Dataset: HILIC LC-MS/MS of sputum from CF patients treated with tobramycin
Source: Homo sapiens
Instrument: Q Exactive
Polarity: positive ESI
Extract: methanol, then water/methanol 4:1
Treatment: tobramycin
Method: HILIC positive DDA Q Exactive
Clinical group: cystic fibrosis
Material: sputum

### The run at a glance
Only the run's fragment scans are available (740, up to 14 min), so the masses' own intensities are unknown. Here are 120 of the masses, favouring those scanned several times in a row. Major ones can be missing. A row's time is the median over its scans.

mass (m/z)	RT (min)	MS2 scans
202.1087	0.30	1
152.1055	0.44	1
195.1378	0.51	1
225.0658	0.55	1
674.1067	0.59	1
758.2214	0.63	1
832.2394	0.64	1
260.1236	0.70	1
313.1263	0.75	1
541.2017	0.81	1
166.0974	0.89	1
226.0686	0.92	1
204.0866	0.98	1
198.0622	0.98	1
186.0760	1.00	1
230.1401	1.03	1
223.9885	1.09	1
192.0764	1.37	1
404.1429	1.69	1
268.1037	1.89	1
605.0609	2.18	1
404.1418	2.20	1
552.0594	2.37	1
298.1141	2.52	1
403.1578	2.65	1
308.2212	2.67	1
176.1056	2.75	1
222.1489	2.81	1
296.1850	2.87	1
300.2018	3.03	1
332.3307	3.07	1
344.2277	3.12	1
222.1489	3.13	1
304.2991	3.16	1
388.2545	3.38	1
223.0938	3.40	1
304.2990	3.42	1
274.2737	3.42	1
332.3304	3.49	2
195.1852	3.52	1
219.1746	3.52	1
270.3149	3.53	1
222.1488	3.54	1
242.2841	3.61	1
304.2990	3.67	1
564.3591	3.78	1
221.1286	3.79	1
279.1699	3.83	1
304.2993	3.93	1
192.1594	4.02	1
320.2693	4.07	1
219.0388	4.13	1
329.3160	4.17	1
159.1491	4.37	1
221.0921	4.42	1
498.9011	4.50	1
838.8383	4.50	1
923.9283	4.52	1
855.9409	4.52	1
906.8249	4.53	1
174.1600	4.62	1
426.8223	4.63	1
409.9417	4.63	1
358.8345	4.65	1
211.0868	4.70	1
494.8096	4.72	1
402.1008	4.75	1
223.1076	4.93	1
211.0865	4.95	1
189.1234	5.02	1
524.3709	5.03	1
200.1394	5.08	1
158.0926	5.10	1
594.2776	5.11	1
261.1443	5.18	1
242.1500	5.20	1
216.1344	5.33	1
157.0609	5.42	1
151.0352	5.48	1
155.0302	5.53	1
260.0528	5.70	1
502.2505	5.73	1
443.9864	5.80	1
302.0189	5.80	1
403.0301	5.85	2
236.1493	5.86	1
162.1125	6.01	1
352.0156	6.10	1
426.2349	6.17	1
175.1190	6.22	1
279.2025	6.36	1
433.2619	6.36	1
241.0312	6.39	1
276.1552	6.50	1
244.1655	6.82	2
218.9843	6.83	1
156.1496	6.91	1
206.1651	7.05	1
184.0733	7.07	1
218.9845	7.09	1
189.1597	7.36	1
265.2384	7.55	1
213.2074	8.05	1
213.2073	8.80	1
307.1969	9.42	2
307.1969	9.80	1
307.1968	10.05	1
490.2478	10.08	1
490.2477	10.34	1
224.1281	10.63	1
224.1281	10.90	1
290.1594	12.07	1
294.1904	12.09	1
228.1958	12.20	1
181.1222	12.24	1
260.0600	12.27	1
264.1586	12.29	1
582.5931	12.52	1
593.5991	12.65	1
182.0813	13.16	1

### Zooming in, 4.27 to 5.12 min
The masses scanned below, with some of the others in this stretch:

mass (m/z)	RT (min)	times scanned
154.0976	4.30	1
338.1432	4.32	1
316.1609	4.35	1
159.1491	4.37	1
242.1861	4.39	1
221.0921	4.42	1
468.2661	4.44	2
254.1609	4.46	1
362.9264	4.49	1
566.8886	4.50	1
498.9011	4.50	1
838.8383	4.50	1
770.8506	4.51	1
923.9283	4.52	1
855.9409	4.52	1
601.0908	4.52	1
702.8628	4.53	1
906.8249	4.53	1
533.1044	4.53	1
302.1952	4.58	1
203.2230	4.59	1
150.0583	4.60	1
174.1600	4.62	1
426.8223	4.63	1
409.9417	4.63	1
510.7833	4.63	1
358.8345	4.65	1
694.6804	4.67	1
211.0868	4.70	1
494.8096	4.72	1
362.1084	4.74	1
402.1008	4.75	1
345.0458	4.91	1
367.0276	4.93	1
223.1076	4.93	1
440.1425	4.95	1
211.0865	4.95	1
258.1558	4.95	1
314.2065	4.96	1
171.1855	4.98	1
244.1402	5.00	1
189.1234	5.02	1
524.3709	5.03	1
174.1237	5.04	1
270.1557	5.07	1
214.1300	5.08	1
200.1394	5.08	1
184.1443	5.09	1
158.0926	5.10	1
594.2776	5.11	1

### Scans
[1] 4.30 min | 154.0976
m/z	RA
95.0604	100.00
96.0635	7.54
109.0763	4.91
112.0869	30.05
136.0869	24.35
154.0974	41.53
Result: [M+H]+ of C7H11N3O, probably N-Acetylhistamine, CC(=O)NCCc1c[nH]cn1. Estimated probability 0.88.
Peak assignments: 95.0604: C5H7N2+ (piece *CCc1c[nH]cn1) | 109.0763: C6H9N2+ | 112.0869: C5H10N3+ | 136.0869: C7H10N3+ | 154.0974: C7H12N3O+ precursor
Ranked candidates for C7H11N3O [M+H]+: N-Acetylhistamine, CC(=O)NCCc1c[nH]cn1: 0.88 | none of these: 0.12

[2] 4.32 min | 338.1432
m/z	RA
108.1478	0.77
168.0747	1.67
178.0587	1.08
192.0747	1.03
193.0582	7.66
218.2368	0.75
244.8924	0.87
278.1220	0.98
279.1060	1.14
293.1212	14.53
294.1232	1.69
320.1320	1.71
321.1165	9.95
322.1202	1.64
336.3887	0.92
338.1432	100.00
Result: [M+Na]+ of C12H21N5O5; probably N2-Acetyl-glutaminyl-glutamamide, CC(=O)NC(CCC(N)=O)C(=O)NC(CCC(N)=O)C(N)=O or a near isomer. Estimated probability 0.76.
Peak assignments: 168.0747: C5H11N3NaO2+ | 178.0587: C6H9N3NaO2+ | 192.0747: C7H11N3NaO2+ | 193.0582: C7H10N2NaO3+ | 278.1220: C10H17N5NaO3+ | 279.1060: C10H16N4NaO4+ | 293.1212: C11H18N4NaO4+ | 320.1320: C12H19N5NaO4+ | 321.1165: C12H18N4NaO5+ | 338.1432: C12H21N5NaO5+ precursor

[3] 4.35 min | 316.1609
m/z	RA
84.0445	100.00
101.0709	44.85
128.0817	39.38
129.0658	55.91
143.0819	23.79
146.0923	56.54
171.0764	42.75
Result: Appears at about the same time as scan 2, and together they fit one molecule, C12H21N5O5, as [M+Na]+ there and [M+H]+ here. [M+H]+ of C12H21N5O5; probably N2-Acetyl-glutaminyl-glutamamide, CC(=O)NC(CCC(N)=O)C(=O)NC(CCC(N)=O)C(N)=O or a near isomer. Estimated probability 0.77.
Peak assignments: 84.0445: C4H6NO+ | 101.0709: C4H9N2O+ | 128.0817: C5H10N3O+ | 129.0658: C5H9N2O2+ | 143.0819: C6H11N2O2+ | 146.0923: C5H12N3O2+ | 171.0764: C7H11N2O3+

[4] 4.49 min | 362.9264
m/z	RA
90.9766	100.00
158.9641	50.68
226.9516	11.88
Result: Reads as salt cluster ion. Estimated probability 0.94.

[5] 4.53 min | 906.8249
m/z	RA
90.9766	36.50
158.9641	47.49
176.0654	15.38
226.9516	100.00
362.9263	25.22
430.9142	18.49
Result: Reads as salt cluster ion. A better scan would help confirm this. Estimated probability 0.88.

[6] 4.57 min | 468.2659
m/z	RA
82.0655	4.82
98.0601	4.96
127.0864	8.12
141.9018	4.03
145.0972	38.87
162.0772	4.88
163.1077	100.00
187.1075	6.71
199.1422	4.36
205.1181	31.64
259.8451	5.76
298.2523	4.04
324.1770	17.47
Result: [M+H]+ of C18H37N5O9, probably Tobramycin, NCC1OC(OC2C(N)CC(N)C(OC3OC(CO)C(O)C(N)C3O)C2O)C(N)CC1O. Estimated probability 0.87. Class: Organooxygen compounds.
Peak assignments: 82.0655: C5H8N+ | 98.0601: C5H8NO+ | 127.0864: C6H11N2O+ | 145.0972: C6H13N2O2+ (piece *C1OC(CN)C(O)CC1N) | 162.0772: C7H8N5+ | 163.1077: C6H15N2O3+ (piece *OC1OC(CN)C(O)CC1N) | 187.1075: C8H15N2O3+ | 205.1181: C8H17N2O4+ | 324.1770: C12H26N3O7+ (piece *OC1C(N)CC(N)C(OC2OC(CO)C(O)C(N)C2O)C1O)
Ranked candidates for C18H37N5O9 [M+H]+: Tobramycin, NCC1OC(OC2C(N)CC(N)C(OC3OC(CO)C(O)C(N)C3O)C2O)C(N)CC1O: 0.87 | none of these: 0.13

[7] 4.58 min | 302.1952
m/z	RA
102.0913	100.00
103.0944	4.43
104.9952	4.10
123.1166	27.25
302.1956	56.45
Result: Tentatively CC1(C)CC(OC(=O)CCC(=O)O)CC(C)(C)N1CCO (C15H27NO5, [M+H]+). Estimated probability 0.65.
Peak assignments: 102.0913: C5H12NO+ | 123.1166: C9H15+ | 302.1956: C15H28NO5+ precursor
Ranked candidates for C15H27NO5 [M+H]+: CC1(C)CC(OC(=O)CCC(=O)O)CC(C)(C)N1CCO: 0.65 | CC1(C)CC(O)CC(C)(C)N1CCOC(=O)CCC(=O)O: 0.05 | CCON1C(C)(C)CC(OC(=O)CCC(=O)O)CC1(C)C: 0.04 | CC(O)N1C(C)(C)CC(OC(=O)CCC(=O)O)CC1(C)C: 0.03 | none of these: 0.23

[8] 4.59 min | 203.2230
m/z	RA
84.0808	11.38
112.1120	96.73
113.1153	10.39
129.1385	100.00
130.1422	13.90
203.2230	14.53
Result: [M+H]+ of C10H26N4: Spermine, NCCCNCCCCNCCCN, or an isomer much like it.

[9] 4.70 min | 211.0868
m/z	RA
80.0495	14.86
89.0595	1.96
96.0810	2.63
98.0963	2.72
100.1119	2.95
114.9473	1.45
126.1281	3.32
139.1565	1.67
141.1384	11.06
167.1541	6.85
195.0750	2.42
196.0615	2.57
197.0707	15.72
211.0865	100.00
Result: Best ion formula, uncertain: C13H11N2O+.

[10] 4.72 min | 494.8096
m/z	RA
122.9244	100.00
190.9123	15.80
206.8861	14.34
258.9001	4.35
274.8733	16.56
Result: Reads as inorganic or metal-containing ion. Estimated probability 0.80.

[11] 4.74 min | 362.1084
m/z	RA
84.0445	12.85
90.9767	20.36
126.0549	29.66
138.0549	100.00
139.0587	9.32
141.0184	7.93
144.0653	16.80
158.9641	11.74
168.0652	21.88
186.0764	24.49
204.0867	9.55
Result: Tentatively CC(=O)NC1C(O)OC(CO)C(O)C1OC1OC(C(=O)O)=CC(O)C1O (C14H21NO11, [M+H-H2O]+). Estimated probability 0.61. Class: Organooxygen compounds.
Peak assignments: 84.0445: C4H6NO+ | 126.0549: C6H8NO2+ | 138.0549: C7H8NO2+ | 141.0184: C6H5O4+ | 144.0653: C6H10NO3+ | 168.0652: C8H10NO3+ | 186.0764: C8H12NO4+ | 204.0867: C8H14NO5+
Ranked candidates for C14H21NO11 [M+H-H2O]+: CC(=O)NC1C(O)OC(CO)C(O)C1OC1OC(C(=O)O)=CC(O)C1O: 0.61 | CC(=O)NC1C(O)OC(CO)C(OC2OC(C(=O)O)=CC(O)C2O)C1O: 0.09 | CC(=O)NC(C=O)C(OC1OC(C(=O)O)=CC(O)C1O)C(O)C(O)CO: 0.07 | CC(=O)NC1C(OCC(O)C2OC(=O)C(O)=C2O)OC(CO)C(O)C1O: 0.06 | none of these: 0.17

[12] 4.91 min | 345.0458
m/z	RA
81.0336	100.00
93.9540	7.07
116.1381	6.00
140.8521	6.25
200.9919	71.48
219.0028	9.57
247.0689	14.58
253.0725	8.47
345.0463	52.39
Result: [M+Na]+ of C10H15N2O8P; probably Thymidine 5'-monophosphate, Cc1cn(C2CC(O)C(COP(=O)(O)O)O2)c(=O)nc1O or a near isomer. Estimated probability 0.85.
Peak assignments: 81.0336: C5H5O+ | 200.9919: C5H7NaO5P+ | 247.0689: C10H12N2NaO4+ | 345.0463: C10H15N2NaO8P+ precursor
Ranked candidates for C10H15N2O8P [M+Na]+: Thymidine 5'-monophosphate, Cc1cn(C2CC(O)C(COP(=O)(O)O)O2)c(=O)nc1O: 0.50 | none of these: 0.50

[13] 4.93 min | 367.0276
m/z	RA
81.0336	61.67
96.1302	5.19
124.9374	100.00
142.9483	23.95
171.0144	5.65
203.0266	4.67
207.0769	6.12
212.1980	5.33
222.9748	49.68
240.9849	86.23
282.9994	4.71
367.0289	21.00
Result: Appears at about the same time as scan 12, and together they fit one molecule, C10H15N2O8P, as [M+Na]+ there and [M+2Na-H]+ here. Going by this scan only: Reads as inorganic or metal-containing ion. Estimated probability 0.80.

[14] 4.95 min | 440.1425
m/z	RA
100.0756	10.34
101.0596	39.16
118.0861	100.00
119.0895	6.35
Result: Formula candidates: C26H22N3O2S+, score 0.58. Top candidate: [M+H]+ of C26H21N3O2S. If C26H22N3O2S+: fragments: 101.0596 C5H9O2+, 100.0756 C5H10NO+.

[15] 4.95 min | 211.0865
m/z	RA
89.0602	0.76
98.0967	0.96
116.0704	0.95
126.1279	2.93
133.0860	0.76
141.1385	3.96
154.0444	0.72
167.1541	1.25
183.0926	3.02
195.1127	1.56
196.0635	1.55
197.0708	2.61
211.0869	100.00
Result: Best ion formula, uncertain: C13H11N2O+.

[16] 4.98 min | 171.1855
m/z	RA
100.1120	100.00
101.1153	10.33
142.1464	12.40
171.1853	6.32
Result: C10H23N2+; most likely C10H22N2 as [M+H]+. No structure assigned. Estimated probability 0.87.
Peak assignments: 100.1120: C6H14N+ | 171.1853: C10H23N2+ precursor

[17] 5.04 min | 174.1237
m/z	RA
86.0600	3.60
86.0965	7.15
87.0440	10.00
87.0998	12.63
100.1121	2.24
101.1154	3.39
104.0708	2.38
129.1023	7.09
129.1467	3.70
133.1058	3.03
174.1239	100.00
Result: Best ion formula, uncertain: C7H16N3O2+. Estimated probability 0.51.
Peak assignments: 86.0600: C4H8NO+ | 86.0965: C5H12N+ | 87.0440: C4H7O2+ | 100.1121: C6H14N+ | 104.0708: C4H10NO2+ | 129.1023: C6H13N2O+ | 174.1239: C7H16N3O2+ precursor

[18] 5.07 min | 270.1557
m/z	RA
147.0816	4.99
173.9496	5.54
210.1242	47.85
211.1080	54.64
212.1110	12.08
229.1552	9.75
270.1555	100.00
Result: C11H20N5O3+; most likely C11H19N5O3 as [M+H]+. No structure assigned. Estimated probability 0.86. Class: Carboxylic acids and derivatives. A better scan would help confirm this.
Peak assignments: 210.1242: C10H16N3O2+ | 211.1080: C10H15N2O3+ | 270.1555: C11H20N5O3+ precursor

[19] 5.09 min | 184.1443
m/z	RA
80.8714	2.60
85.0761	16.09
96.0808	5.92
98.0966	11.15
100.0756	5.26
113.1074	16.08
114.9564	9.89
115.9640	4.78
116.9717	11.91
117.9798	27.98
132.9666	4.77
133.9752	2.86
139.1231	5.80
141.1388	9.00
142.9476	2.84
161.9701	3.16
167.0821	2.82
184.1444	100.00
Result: Precursor loses HNCO to 141.1388, CH3NO to 139.1231. By mass alone: 141.1388 C8H17N2+, 139.1231 C8H15N2+, 113.1074 C6H13N2+, 100.0756 C5H10NO+, 98.0966 C6H12N+, 96.0808 C6H10N+, 85.0761 C4H9N2+.

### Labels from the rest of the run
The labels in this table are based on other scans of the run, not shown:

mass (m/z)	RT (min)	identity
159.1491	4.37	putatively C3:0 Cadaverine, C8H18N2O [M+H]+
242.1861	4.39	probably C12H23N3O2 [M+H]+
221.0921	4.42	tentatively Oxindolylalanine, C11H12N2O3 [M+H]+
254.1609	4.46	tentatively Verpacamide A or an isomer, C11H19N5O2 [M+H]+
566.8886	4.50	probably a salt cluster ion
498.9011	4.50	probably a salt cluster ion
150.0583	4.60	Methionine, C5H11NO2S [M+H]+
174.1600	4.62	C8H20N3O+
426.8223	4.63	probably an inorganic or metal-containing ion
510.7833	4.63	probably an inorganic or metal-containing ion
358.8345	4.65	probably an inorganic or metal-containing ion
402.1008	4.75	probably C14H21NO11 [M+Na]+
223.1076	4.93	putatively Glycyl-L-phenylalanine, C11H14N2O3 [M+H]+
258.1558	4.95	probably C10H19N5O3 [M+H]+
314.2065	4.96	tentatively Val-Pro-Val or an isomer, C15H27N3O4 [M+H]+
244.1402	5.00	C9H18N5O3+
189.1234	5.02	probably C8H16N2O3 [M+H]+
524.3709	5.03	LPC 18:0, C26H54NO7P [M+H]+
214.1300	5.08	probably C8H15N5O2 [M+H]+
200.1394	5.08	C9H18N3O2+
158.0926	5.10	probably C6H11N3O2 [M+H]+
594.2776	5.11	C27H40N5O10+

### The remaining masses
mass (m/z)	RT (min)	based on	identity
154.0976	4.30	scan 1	likely N-Acetylhistamine, C7H11N3O [M+H]+
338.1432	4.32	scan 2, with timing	probably [M+Na]+ of the molecule that gives 316.1609 (likely N2-Acetyl-glutaminyl-glutamamide or an isomer)
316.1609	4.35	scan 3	likely N2-Acetyl-glutaminyl-glutamamide or an isomer, C12H21N5O5 [M+H]+
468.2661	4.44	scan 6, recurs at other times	likely Tobramycin, C18H37N5O9 [M+H]+ (perhaps background, or a peak's tail)
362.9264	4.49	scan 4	probably a salt cluster ion
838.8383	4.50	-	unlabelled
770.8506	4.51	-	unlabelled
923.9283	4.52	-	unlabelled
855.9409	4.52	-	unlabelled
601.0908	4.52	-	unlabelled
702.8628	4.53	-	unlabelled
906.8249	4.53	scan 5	probably a salt cluster ion
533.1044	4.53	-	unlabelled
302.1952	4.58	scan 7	tentatively CC1(C)CC(OC(=O)CCC(=O)O)CC(C)(C)N1CCO, C15H27NO5 [M+H]+, usually a lab contaminant
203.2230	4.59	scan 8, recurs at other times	likely Spermine or an isomer, C10H26N4 [M+H]+ (perhaps background, or a peak's tail)
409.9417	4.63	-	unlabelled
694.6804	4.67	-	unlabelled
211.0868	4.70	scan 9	tentatively C13H11N2O+
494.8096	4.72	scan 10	probably an inorganic or metal-containing ion
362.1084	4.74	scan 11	tentatively CC(=O)NC1C(O)OC(CO)C(O)C1OC1OC(C(=O)O)=CC(O)C1O, C14H21NO11 [M+H-H2O]+
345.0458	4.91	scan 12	likely Thymidine 5'-monophosphate or an isomer, C10H15N2O8P [M+Na]+
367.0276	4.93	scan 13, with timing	probably [M+2Na-H]+ of the molecule that gives 345.0458 (likely Thymidine 5'-monophosphate or an isomer)
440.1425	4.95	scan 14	unlabelled
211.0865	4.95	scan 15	tentatively C13H11N2O+
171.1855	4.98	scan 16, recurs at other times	probably C10H22N2 [M+H]+ (perhaps background, or a peak's tail)
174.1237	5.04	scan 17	tentatively C7H16N3O2+
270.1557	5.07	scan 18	probably C11H19N5O3 [M+H]+
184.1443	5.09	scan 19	unlabelled

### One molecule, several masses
- At 4.35 min, 2 masses probably come from one molecule, likely N2-Acetyl-glutaminyl-glutamamide or an isomer (C12H21N5O5): 316.1609 [M+H]+ and 338.1432 [M+Na]+.
- At 4.91 min, 2 masses probably come from one molecule, likely Thymidine 5'-monophosphate or an isomer (C10H15N2O8P): 345.0458 [M+Na]+ and 367.0276 [M+2Na-H]+.